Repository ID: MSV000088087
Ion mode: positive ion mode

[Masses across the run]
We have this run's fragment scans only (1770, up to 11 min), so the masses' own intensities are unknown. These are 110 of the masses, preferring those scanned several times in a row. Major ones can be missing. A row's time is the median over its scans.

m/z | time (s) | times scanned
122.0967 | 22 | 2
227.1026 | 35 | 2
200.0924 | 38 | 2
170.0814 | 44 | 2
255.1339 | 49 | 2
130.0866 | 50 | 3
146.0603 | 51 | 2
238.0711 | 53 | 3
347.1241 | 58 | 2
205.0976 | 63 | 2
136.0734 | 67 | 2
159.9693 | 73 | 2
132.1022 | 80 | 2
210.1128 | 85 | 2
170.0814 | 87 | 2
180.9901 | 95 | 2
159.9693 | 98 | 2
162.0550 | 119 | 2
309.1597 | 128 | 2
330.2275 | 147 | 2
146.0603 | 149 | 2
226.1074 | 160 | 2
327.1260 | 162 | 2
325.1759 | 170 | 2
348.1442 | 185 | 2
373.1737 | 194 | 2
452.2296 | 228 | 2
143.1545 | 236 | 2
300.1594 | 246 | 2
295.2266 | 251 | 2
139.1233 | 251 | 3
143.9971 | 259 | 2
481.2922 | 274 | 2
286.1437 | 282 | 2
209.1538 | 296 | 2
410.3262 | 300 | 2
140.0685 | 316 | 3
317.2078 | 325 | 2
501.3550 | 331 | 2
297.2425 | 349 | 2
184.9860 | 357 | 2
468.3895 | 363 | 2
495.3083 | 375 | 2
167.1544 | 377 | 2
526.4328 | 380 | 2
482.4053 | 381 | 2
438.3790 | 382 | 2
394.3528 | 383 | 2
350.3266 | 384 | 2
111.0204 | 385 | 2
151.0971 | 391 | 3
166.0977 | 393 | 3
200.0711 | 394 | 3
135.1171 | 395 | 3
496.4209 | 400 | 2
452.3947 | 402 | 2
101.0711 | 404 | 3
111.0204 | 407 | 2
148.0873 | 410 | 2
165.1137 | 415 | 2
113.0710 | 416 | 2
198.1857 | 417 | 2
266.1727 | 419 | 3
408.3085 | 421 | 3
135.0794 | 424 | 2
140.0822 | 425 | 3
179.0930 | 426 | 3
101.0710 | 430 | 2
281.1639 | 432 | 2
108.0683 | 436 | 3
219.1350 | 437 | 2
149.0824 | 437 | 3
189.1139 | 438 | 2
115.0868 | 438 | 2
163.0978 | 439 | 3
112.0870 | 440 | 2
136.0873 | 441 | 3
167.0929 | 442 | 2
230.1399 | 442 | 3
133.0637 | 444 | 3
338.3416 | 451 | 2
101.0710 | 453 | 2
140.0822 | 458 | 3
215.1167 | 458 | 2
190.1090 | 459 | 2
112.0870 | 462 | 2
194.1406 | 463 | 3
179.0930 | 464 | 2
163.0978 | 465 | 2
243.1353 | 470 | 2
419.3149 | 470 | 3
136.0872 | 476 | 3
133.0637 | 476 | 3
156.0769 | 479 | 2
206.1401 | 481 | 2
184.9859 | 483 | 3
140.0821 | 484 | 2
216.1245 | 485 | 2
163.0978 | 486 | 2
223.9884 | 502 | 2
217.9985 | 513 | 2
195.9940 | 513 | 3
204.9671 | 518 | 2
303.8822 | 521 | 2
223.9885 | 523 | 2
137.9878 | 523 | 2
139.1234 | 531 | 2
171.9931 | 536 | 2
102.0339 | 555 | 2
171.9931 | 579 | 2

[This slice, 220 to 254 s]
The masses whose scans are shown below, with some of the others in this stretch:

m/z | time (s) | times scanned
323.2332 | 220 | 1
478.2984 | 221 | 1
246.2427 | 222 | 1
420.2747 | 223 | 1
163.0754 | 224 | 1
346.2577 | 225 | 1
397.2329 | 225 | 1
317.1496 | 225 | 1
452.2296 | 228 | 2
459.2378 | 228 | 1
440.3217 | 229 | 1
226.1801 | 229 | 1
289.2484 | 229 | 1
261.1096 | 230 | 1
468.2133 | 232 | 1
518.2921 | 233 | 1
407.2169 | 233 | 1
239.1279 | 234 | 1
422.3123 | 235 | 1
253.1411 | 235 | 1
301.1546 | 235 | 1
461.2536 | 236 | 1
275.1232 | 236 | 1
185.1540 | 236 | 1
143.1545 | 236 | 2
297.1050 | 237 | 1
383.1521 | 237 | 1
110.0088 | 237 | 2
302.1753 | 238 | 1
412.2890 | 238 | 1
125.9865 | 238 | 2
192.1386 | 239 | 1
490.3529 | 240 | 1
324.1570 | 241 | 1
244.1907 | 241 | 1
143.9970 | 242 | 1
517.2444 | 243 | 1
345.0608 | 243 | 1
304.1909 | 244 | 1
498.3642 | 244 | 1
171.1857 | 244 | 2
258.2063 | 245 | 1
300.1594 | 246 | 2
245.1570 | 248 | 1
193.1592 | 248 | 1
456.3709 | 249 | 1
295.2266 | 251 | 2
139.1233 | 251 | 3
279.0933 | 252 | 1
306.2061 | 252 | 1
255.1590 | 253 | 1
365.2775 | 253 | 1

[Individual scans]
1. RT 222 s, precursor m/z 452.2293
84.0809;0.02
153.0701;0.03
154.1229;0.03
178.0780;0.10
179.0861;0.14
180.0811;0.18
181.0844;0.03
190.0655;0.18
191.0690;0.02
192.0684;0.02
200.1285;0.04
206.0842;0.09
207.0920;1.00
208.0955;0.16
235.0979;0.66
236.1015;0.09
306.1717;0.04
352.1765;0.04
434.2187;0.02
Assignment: C24H29N5O4, seen as [M+H]+. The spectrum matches Valeryl-4-hydroxyvalsartan, CC(O)CCC(=O)N(Cc1ccc(-c2ccccc2-c2nn[nH]n2)cc1)C(C(=O)O)C(C)C (MSI level 2). Class: Organic acids and derivatives > Carboxylic acids and derivatives.
Annotated peaks:
  m/z 84.0809 C5H10N+
  m/z 154.1229 C9H16NO+
  m/z 179.0861 C14H11+
  m/z 180.0811 C13H10N+
  m/z 190.0655 C14H8N+
  m/z 200.1285 C10H18NO3+
  m/z 207.0920 C14H11N2+
  m/z 235.0979 C14H11N4+ (*Cc1ccc(-c2ccccc2-c2nn[nH]n2)cc1)
  m/z 306.1717 C18H20N5+
  m/z 352.1765 C19H22N5O2+
  m/z 434.2187 C24H28N5O3+ loss of H2O

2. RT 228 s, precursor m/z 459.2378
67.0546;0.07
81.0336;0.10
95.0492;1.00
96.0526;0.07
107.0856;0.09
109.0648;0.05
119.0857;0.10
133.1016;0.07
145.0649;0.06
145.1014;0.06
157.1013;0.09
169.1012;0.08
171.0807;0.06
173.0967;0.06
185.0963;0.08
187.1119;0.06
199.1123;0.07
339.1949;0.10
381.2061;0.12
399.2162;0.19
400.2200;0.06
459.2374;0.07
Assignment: The ion is C26H35O7+.
Annotated peaks:
  m/z 67.0546 C5H7+
  m/z 81.0336 C5H5O+
  m/z 95.0492 C6H7O+
  m/z 107.0856 C8H11+
  m/z 109.0648 C7H9O+
  m/z 119.0857 C9H11+
  m/z 133.1016 C10H13+
  m/z 145.0649 C10H9O+
  m/z 145.1014 C11H13+
  m/z 157.1013 C12H13+
  m/z 169.1012 C13H13+
  m/z 171.0807 C12H11O+
  m/z 173.0967 C12H13O+
  m/z 185.0963 C13H13O+
  m/z 187.1119 C13H15O+
  m/z 199.1123 C14H15O+
  m/z 339.1949 C22H27O3+
  m/z 381.2061 C24H29O4+ loss of C2H6O3
  m/z 399.2162 C24H31O5+ loss of C2H4O2
  m/z 459.2374 C26H35O7+ (precursor)

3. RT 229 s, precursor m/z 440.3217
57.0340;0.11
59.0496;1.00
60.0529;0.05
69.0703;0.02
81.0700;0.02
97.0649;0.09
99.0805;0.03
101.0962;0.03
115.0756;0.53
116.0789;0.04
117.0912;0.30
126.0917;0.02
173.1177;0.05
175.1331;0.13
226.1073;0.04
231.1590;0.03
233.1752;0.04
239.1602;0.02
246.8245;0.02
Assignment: Ion C21H46NO8+, likely [M+NH4]+ of C21H42O8; structure open. Class: Organooxygen compounds.
Annotated peaks:
  m/z 57.0340 C3H5O+
  m/z 59.0496 C3H7O+
  m/z 97.0649 C6H9O+
  m/z 115.0756 C6H11O2+
  m/z 117.0912 C6H13O2+
  m/z 173.1177 C9H17O3+
  m/z 175.1331 C9H19O3+
  m/z 226.1073 C11H16NO4+
  m/z 233.1752 C12H25O4+
Chance of each structure for C21H42O8 [M+NH4]+:
  CC(O)COC(C)COC(C)COC(C)COC(C)COC(C)COCC1CO1 (in silico), p=0.10
  CC(=O)COC(C)COC(C)COC(C)COC(C)COC(C)COC(C)CO (in silico), p=0.03
  not listed, p=0.87

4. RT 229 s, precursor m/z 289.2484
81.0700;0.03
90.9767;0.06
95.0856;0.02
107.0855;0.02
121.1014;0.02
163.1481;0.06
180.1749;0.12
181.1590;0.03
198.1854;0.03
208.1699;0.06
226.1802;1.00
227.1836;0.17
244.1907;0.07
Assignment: Ion formula probably C15H33N2O3+.
Annotated peaks:
  m/z 163.1481 C12H19+
  m/z 180.1749 C12H22N+
  m/z 208.1699 C13H22NO+
  m/z 226.1802 C13H24NO2+
  m/z 244.1907 C13H26NO3+ loss of C2H7N

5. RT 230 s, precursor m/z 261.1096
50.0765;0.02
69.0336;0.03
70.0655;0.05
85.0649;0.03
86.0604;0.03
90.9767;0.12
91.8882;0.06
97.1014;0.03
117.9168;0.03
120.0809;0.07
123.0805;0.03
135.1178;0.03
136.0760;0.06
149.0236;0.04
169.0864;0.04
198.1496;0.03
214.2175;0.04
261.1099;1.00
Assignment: Fragments with one fitting formula: 169.0864 C9H13O3+, 136.0760 C8H10NO+, 123.0805 C8H11O+, 120.0809 C8H10N+, 97.1014 C7H13+, 86.0604 C4H8NO+, 85.0649 C5H9O+, 70.0655 C4H8N+, 69.0336 C4H5O+. Possible markers: 136.0760 (tyrosine immonium), 120.0809 (phenylalanine immonium), 70.0655 (proline immonium). No confident formula. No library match.

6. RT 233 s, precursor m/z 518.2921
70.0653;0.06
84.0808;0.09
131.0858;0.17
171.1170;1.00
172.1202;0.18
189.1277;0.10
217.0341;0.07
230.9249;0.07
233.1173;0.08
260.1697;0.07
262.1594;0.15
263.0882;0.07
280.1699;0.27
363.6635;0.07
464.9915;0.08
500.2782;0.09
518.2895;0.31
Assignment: Fragments with one fitting formula: 171.1170 C13H15+, 131.0858 C10H11+, 84.0808 C5H10N+, 70.0653 C4H8N+. No confident formula. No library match.

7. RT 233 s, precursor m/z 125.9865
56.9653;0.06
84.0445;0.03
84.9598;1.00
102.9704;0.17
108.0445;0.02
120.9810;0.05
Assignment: Probably not a sample metabolite as such: calcium adduct ion, CaC3H4NO2+.

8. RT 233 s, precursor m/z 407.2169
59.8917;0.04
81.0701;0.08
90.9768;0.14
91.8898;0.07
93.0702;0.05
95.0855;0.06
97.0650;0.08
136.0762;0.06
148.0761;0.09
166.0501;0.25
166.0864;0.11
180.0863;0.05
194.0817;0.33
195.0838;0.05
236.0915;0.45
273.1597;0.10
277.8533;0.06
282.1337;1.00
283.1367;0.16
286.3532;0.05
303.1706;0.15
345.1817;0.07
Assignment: Fragments with one fitting formula: 136.0762 C8H10NO+, 97.0650 C6H9O+, 95.0855 C7H11+, 93.0702 C7H9+, 81.0701 C6H9+. No confident formula. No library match.

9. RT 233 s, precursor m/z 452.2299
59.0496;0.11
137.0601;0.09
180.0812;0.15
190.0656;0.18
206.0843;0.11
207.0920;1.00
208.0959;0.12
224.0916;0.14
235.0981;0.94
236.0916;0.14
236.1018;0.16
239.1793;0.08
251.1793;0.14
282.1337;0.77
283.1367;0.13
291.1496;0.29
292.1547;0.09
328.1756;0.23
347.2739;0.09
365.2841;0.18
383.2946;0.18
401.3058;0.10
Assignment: Likely Valeryl-4-hydroxyvalsartan, CC(O)CCC(=O)N(Cc1ccc(-c2ccccc2-c2nn[nH]n2)cc1)C(C(=O)O)C(C)C (C24H29N5O4, [M+H]+). Class: Carboxylic acids and derivatives.
Annotated peaks:
  m/z 59.0496 C3H7O+
  m/z 137.0601 C8H9O2+
  m/z 180.0812 C13H10N+
  m/z 190.0656 C14H8N+
  m/z 206.0843 C14H10N2+•
  m/z 207.0920 C14H11N2+
  m/z 224.0916 C11H14NO4+
  m/z 235.0981 C14H11N4+ (*Cc1ccc(-c2ccccc2-c2nn[nH]n2)cc1)
  m/z 236.0916 C12H14NO4+
  m/z 239.1793 C18H23+
  m/z 251.1793 C19H23+
  m/z 291.1496 C19H19N2O+
Chance of each structure for C24H29N5O4 [M+H]+:
  Valeryl-4-hydroxyvalsartan, CC(O)CCC(=O)N(Cc1ccc(-c2ccccc2-c2nn[nH]n2)cc1)C(C(=O)O)C(C)C, p=0.79
  not listed, p=0.21

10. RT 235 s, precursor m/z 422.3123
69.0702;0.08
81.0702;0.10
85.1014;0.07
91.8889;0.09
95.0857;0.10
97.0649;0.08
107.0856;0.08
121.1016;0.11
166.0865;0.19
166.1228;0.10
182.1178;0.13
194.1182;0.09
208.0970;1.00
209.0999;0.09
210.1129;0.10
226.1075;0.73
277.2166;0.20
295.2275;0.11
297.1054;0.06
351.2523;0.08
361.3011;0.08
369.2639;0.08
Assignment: Fragments with one fitting formula: 166.1228 C10H16NO+, 121.1016 C9H13+, 107.0856 C8H11+, 97.0649 C6H9O+, 95.0857 C7H11+, 85.1014 C6H13+, 81.0702 C6H9+, 69.0702 C5H9+. Tentative formulas, best first: C21H44NO7+ 0.33. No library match.

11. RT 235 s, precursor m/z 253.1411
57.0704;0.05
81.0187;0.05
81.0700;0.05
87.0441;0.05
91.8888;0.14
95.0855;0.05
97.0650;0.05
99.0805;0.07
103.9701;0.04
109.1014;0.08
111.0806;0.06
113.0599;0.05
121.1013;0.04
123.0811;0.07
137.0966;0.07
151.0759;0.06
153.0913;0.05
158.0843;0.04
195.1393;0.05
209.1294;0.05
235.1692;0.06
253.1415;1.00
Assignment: Ion formula probably C12H22NaO4+. A better scan would help confirm this.
Annotated peaks:
  m/z 57.0704 C4H9+
  m/z 81.0700 C6H9+
  m/z 87.0441 C4H7O2+
  m/z 95.0855 C7H11+
  m/z 97.0650 C6H9O+
  m/z 99.0805 C6H11O+
  m/z 109.1014 C8H13+
  m/z 111.0806 C7H11O+
  m/z 113.0599 C6H9O2+
  m/z 121.1013 C9H13+
  m/z 123.0811 C8H11O+
  m/z 137.0966 C9H13O+
  m/z 151.0759 C9H11O2+
  m/z 153.0913 C9H13O2+
  m/z 253.1415 C12H22NaO4+ (precursor)

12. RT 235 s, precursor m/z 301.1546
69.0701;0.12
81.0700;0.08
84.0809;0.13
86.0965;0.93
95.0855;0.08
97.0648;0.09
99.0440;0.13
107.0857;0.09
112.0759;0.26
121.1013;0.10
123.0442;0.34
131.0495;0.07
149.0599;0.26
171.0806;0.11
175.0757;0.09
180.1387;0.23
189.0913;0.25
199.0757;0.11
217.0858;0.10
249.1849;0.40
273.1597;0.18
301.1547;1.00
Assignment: Ion C17H21N2O3+, likely [M+H]+ of C17H20N2O3; structure open. A better scan would help confirm this.
Annotated peaks:
  m/z 69.0701 C5H9+
  m/z 81.0700 C6H9+
  m/z 84.0809 C5H10N+
  m/z 86.0965 C5H12N+
  m/z 95.0855 C7H11+
  m/z 97.0648 C6H9O+
  m/z 99.0440 C5H7O2+
  m/z 107.0857 C8H11+
  m/z 112.0759 C6H10NO+
  m/z 121.1013 C9H13+
  m/z 123.0442 C7H7O2+
  m/z 131.0495 C9H7O+
  m/z 149.0599 C9H9O2+
  m/z 171.0806 C12H11O+
  m/z 175.0757 C11H11O2+
  m/z 180.1387 C11H18NO+
  m/z 189.0913 C12H13O2+
  m/z 199.0757 C13H11O2+
  m/z 217.0858 C13H13O3+ loss of C4H8N2
  m/z 273.1597 C16H21N2O2+ loss of CO
  m/z 301.1547 C17H21N2O3+ (precursor)
Chance of each structure for C17H20N2O3 [M+H]+:
  C=CC1=C(C)C(=O)NC1=CC1=NC(C)C(CCC(=O)O)=C1C, p=0.17
  CCc1c(C2COCc3c2[nH]c(C=O)c3C)[nH]c(C=O)c1C, p=0.04
  C=CC1=C(C)C(=Cc2[nH]c(C)c(CCC(=O)O)c2C)NC1=O, p=0.03
  not listed, p=0.76

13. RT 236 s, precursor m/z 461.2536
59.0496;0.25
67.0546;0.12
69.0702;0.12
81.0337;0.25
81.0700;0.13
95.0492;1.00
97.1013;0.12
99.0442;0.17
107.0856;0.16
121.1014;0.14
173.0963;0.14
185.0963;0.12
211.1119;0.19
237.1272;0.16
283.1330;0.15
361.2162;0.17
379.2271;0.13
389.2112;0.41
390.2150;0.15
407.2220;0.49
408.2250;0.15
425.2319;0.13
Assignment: The ion is C26H37O7+.
Annotated peaks:
  m/z 59.0496 C3H7O+
  m/z 67.0546 C5H7+
  m/z 69.0702 C5H9+
  m/z 81.0337 C5H5O+
  m/z 81.0700 C6H9+
  m/z 95.0492 C6H7O+
  m/z 97.1013 C7H13+
  m/z 99.0442 C5H7O2+
  m/z 107.0856 C8H11+
  m/z 121.1014 C9H13+
  m/z 173.0963 C12H13O+
  m/z 185.0963 C13H13O+
  m/z 211.1119 C15H15O+
  m/z 237.1272 C17H17O+
  m/z 283.1330 C18H19O3+
  m/z 361.2162 C25H29O2+
  m/z 379.2271 C25H31O3+
  m/z 389.2112 C26H29O3+
  m/z 407.2220 C26H31O4+ loss of 3 H2O
  m/z 425.2319 C26H33O5+ loss of 2 H2O

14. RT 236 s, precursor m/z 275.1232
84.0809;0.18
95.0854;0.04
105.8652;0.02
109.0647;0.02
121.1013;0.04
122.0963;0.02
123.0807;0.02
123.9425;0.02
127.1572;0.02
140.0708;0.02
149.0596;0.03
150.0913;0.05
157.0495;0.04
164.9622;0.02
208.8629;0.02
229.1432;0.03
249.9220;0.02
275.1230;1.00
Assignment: Fragments with one fitting formula: 157.0495 C7H9O4+, 150.0913 C9H12NO+, 140.0708 C7H10NO2+, 123.0807 C8H11O+, 121.1013 C9H13+, 109.0647 C7H9O+, 84.0809 C5H10N+. Possible markers: 84.0809 (lysine or pipecolate immonium). Tentative formulas, best first: C11H19N2O6+ 0.31. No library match.

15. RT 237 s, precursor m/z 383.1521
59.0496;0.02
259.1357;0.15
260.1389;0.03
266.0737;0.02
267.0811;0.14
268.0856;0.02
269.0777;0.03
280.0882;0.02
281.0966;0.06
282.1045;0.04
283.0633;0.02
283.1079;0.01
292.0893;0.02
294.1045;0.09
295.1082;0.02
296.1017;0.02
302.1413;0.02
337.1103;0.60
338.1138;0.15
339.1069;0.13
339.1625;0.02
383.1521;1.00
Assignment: Ion C22H24ClN2O2+, likely [M+H]+ of C22H23ClN2O2; structure open. Class: Benzazepines.
Annotated peaks:
  m/z 259.1357 C19H17N+•
  m/z 267.0811 C17H14ClN+•
  m/z 281.0966 C18H16ClN+•
  m/z 282.1045 C18H17ClN+
  m/z 294.1045 C19H17ClN+ loss of C3H7NO2
  m/z 337.1103 C20H18ClN2O+ loss of C2H6O
  m/z 383.1521 C22H24ClN2O2+ (precursor)

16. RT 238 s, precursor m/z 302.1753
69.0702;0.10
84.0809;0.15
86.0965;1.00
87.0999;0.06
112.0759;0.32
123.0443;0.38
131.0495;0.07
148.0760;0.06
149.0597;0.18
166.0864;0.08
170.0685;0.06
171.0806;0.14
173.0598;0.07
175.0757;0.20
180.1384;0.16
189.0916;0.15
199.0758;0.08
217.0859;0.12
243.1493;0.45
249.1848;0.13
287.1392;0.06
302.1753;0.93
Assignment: Ion C18H24NO3+, likely [M+H]+ of C18H23NO3; structure open.
Annotated peaks:
  m/z 69.0702 C5H9+
  m/z 84.0809 C5H10N+
  m/z 86.0965 C5H12N+
  m/z 112.0759 C6H10NO+
  m/z 123.0443 C7H7O2+
  m/z 131.0495 C9H7O+
  m/z 148.0760 C9H10NO+
  m/z 149.0597 C9H9O2+
  m/z 166.0864 C9H12NO2+
  m/z 171.0806 C12H11O+
  m/z 173.0598 C11H9O2+
  m/z 175.0757 C11H11O2+
  m/z 180.1384 C11H18NO+
  m/z 189.0916 C12H13O2+
  m/z 199.0758 C13H11O2+
  m/z 217.0859 C13H13O3+ loss of C5H11N
  m/z 302.1753 C18H24NO3+ (precursor)
Chance of each structure for C18H23NO3 [M+H]+:
  O=C(C=CC=CCCc1ccc(O)c(O)c1)N1CCCCC1 (in silico), p=0.22
  not listed, p=0.78

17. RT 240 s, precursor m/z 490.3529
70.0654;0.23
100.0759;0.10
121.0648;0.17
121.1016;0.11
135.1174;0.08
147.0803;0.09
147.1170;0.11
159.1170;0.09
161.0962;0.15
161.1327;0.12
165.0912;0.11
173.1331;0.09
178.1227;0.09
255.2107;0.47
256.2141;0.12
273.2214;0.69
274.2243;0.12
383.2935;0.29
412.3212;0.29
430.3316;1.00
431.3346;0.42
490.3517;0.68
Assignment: Ion C29H48NO5+, likely [M+H]+ of C29H47NO5; structure open. Class: Steroids and steroid derivatives.
Annotated peaks:
  m/z 70.0654 C4H8N+
  m/z 100.0759 C5H10NO+
  m/z 121.0648 C8H9O+
  m/z 121.1016 C9H13+
  m/z 135.1174 C10H15+
  m/z 147.0803 C10H11O+
  m/z 147.1170 C11H15+
  m/z 159.1170 C12H15+
  m/z 161.0962 C11H13O+
  m/z 161.1327 C12H17+
  m/z 165.0912 C10H13O2+
  m/z 173.1331 C13H17+
  m/z 178.1227 C11H16NO+
  m/z 255.2107 C19H27+
  m/z 273.2214 C19H29O+
  m/z 412.3212 C27H42NO2+ loss of C2H6O3
  m/z 430.3316 C27H44NO3+ loss of C2H4O2
  m/z 490.3517 C29H48NO5+ (precursor)
Chance of each structure for C29H47NO5 [M+H]+:
  CC(=O)OC1CC(CO)CNC12OC1CC3C4CCC5CC(O)CCC5(C)C4CCC3(C)C1C2C (in silico), p=0.15
  CC(=O)OC1CCC2(C)C(CCC3C2CCC2(C)C3CC3OC4(NCC(CO)CC4O)C(C)C32)C1 (in silico), p=0.03
  not listed, p=0.82

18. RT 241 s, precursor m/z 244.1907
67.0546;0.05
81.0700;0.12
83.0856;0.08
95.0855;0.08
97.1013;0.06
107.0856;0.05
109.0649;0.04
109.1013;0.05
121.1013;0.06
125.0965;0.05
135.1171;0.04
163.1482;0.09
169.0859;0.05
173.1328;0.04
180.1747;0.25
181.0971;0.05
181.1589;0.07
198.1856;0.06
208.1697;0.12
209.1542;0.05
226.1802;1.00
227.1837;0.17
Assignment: Ion C13H26NO3+, likely [M+H]+ of C13H25NO3; structure open. Class: Fatty Acyls.
Annotated peaks:
  m/z 67.0546 C5H7+
  m/z 81.0700 C6H9+
  m/z 83.0856 C6H11+
  m/z 95.0855 C7H11+
  m/z 97.1013 C7H13+
  m/z 107.0856 C8H11+
  m/z 109.0649 C7H9O+
  m/z 109.1013 C8H13+
  m/z 121.1013 C9H13+
  m/z 125.0965 C8H13O+
  m/z 135.1171 C10H15+
  m/z 163.1482 C12H19+
  m/z 173.1328 C13H17+
  m/z 180.1747 C12H22N+ loss of CH2O2 + H2O
  m/z 181.1589 C12H21O+ loss of CH5NO2
  m/z 198.1856 C12H24NO+ loss of CH2O2
  m/z 208.1697 C13H22NO+ loss of 2 H2O
  m/z 209.1542 C13H21O2+ loss of H2O + NH3
  m/z 226.1802 C13H24NO2+ loss of H2O
Chance of each structure for C13H25NO3 [M+H]+:
  13-amino-13-oxotridecanoic acid, NC(=O)CCCCCCCCCCCC(=O)O (in silico), p=0.21
  not listed, p=0.79

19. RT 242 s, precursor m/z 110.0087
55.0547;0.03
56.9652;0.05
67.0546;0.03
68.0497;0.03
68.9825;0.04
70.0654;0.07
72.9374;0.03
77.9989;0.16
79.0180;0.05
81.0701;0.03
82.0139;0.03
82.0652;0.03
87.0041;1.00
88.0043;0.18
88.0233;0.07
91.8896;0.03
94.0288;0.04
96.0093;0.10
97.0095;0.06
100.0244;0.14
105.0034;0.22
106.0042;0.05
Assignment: Probably not a sample metabolite as such: magnesium adduct ion, MgC3H4NO2+.

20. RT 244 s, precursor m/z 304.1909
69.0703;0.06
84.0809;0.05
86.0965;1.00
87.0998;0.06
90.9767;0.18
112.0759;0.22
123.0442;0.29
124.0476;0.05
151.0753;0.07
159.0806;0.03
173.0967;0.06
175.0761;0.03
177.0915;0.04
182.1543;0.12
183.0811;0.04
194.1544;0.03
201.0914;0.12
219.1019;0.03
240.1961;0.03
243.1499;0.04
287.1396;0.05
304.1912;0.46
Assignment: The ion is C18H26NO3+.
Annotated peaks:
  m/z 69.0703 C5H9+
  m/z 84.0809 C5H10N+
  m/z 86.0965 C5H12N+
  m/z 112.0759 C6H10NO+
  m/z 123.0442 C7H7O2+
  m/z 151.0753 C9H11O2+
  m/z 173.0967 C12H13O+
  m/z 182.1543 C11H20NO+
  m/z 201.0914 C13H13O2+
  m/z 304.1912 C18H26NO3+ (precursor)

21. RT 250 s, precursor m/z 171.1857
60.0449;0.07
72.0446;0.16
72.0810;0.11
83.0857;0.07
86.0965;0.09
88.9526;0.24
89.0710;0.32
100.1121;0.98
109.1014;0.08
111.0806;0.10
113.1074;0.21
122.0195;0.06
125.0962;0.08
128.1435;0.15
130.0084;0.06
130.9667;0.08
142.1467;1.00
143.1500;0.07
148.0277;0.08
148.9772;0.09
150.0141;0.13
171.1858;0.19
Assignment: Ion C10H23N2+, likely [M+H]+ of C10H22N2; structure open.
Annotated peaks:
  m/z 72.0810 C4H10N+ loss of C6H13N
  m/z 83.0857 C6H11+ loss of C4H12N2
  m/z 86.0965 C5H12N+ loss of C5H11N
  m/z 100.1121 C6H14N+ loss of C4H9N
  m/z 113.1074 C6H13N2+ loss of C4H10
  m/z 128.1435 C8H18N+ loss of C2H5N
  m/z 171.1858 C10H23N2+ (precursor)
Chance of each structure for C10H22N2 [M+H]+:
  N,N,N',N'-tetraethylethene-1,2-diamine, CCN(C=CN(CC)CC)CC, p=0.15
  not listed, p=0.85

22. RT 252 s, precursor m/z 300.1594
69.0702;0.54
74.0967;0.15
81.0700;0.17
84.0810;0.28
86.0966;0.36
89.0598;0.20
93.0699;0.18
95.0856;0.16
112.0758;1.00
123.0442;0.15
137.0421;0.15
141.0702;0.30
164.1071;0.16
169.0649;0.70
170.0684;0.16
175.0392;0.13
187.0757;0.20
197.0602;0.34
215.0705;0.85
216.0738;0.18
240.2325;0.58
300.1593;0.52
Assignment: Ion C18H22NO3+, likely [M+H]+ of C18H21NO3; structure open.
Annotated peaks:
  m/z 69.0702 C5H9+
  m/z 74.0967 C4H12N+
  m/z 81.0700 C6H9+
  m/z 84.0810 C5H10N+
  m/z 86.0966 C5H12N+
  m/z 93.0699 C7H9+
  m/z 95.0856 C7H11+
  m/z 112.0758 C6H10NO+
  m/z 123.0442 C7H7O2+
  m/z 141.0702 C11H9+
  m/z 164.1071 C10H14NO+
  m/z 169.0649 C12H9O+
  m/z 175.0392 C10H7O3+
  m/z 187.0757 C12H11O2+
  m/z 197.0602 C13H9O2+
  m/z 215.0705 C13H11O3+ loss of C5H11N
  m/z 300.1593 C18H22NO3+ (precursor)
Chance of each structure for C18H21NO3 [M+H]+:
  O=C(C=CC=CC=Cc1ccc(O)c(O)c1)N1CCCCC1, p=0.45
  O=C(CC=CC=Cc1ccc2c(c1)OCO2)N1CCCCC1, p=0.09
  not listed, p=0.46

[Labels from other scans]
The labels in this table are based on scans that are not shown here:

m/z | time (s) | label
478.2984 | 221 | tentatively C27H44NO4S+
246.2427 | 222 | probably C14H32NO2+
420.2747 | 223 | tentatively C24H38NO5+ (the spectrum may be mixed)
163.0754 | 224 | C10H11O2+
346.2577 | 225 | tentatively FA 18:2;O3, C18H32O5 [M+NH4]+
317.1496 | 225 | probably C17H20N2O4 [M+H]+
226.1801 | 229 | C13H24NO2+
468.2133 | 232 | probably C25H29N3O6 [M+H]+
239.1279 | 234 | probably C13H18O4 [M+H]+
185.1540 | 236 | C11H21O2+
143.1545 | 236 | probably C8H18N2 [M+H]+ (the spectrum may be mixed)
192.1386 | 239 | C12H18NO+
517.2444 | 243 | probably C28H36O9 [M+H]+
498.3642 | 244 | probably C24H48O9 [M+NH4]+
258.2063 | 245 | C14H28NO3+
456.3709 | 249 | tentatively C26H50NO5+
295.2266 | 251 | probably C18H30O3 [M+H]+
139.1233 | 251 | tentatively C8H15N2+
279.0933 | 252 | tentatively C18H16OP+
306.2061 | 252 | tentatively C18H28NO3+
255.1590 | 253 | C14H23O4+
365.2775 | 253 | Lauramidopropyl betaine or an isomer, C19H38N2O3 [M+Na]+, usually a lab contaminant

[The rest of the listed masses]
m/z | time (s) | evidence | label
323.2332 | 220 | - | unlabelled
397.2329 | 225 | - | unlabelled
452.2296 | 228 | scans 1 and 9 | putatively Valeryl-4-hydroxyvalsartan, C24H29N5O4 [M+H]+
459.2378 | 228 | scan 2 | C26H35O7+
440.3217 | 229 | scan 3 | probably C21H42O8 [M+NH4]+
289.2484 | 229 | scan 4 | tentatively C15H33N2O3+
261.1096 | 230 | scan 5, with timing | probably [M+Na]+ of the molecule that gives 239.1279 (C13H18O4)
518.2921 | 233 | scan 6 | unlabelled
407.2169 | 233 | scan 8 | unlabelled
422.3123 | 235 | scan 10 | unlabelled
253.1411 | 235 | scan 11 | tentatively C12H22NaO4+
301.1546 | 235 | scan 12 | probably C17H20N2O3 [M+H]+
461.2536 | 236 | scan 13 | C26H37O7+
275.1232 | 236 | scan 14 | unlabelled
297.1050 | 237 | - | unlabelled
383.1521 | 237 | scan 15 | probably C22H23ClN2O2 [M+H]+
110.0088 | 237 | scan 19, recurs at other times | probably a magnesium adduct ion (perhaps background, or a peak's tail)
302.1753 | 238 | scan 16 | probably C18H23NO3 [M+H]+
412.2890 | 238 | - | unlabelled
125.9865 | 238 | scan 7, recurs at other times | probably a calcium adduct ion (perhaps background, or a peak's tail)
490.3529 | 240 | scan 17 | probably C29H47NO5 [M+H]+
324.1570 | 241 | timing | probably [M+Na]+ of the molecule that gives 302.1753 (C18H23NO3)
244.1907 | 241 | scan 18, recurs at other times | probably C13H25NO3 [M+H]+ (perhaps background, or a peak's tail)
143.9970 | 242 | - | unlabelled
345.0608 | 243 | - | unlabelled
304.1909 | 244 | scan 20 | C18H26NO3+
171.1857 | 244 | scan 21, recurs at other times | probably C10H22N2 [M+H]+ (perhaps background, or a peak's tail)
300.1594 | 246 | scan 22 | probably C18H21NO3 [M+H]+
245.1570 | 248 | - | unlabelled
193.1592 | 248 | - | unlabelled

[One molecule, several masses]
- At 234 s, 2 masses probably come from one molecule, C13H18O4: 239.1279 [M+H]+ and 261.1096 [M+Na]+.
- At 238 s, 2 masses probably come from one molecule, C18H23NO3: 302.1753 [M+H]+ and 324.1570 [M+Na]+.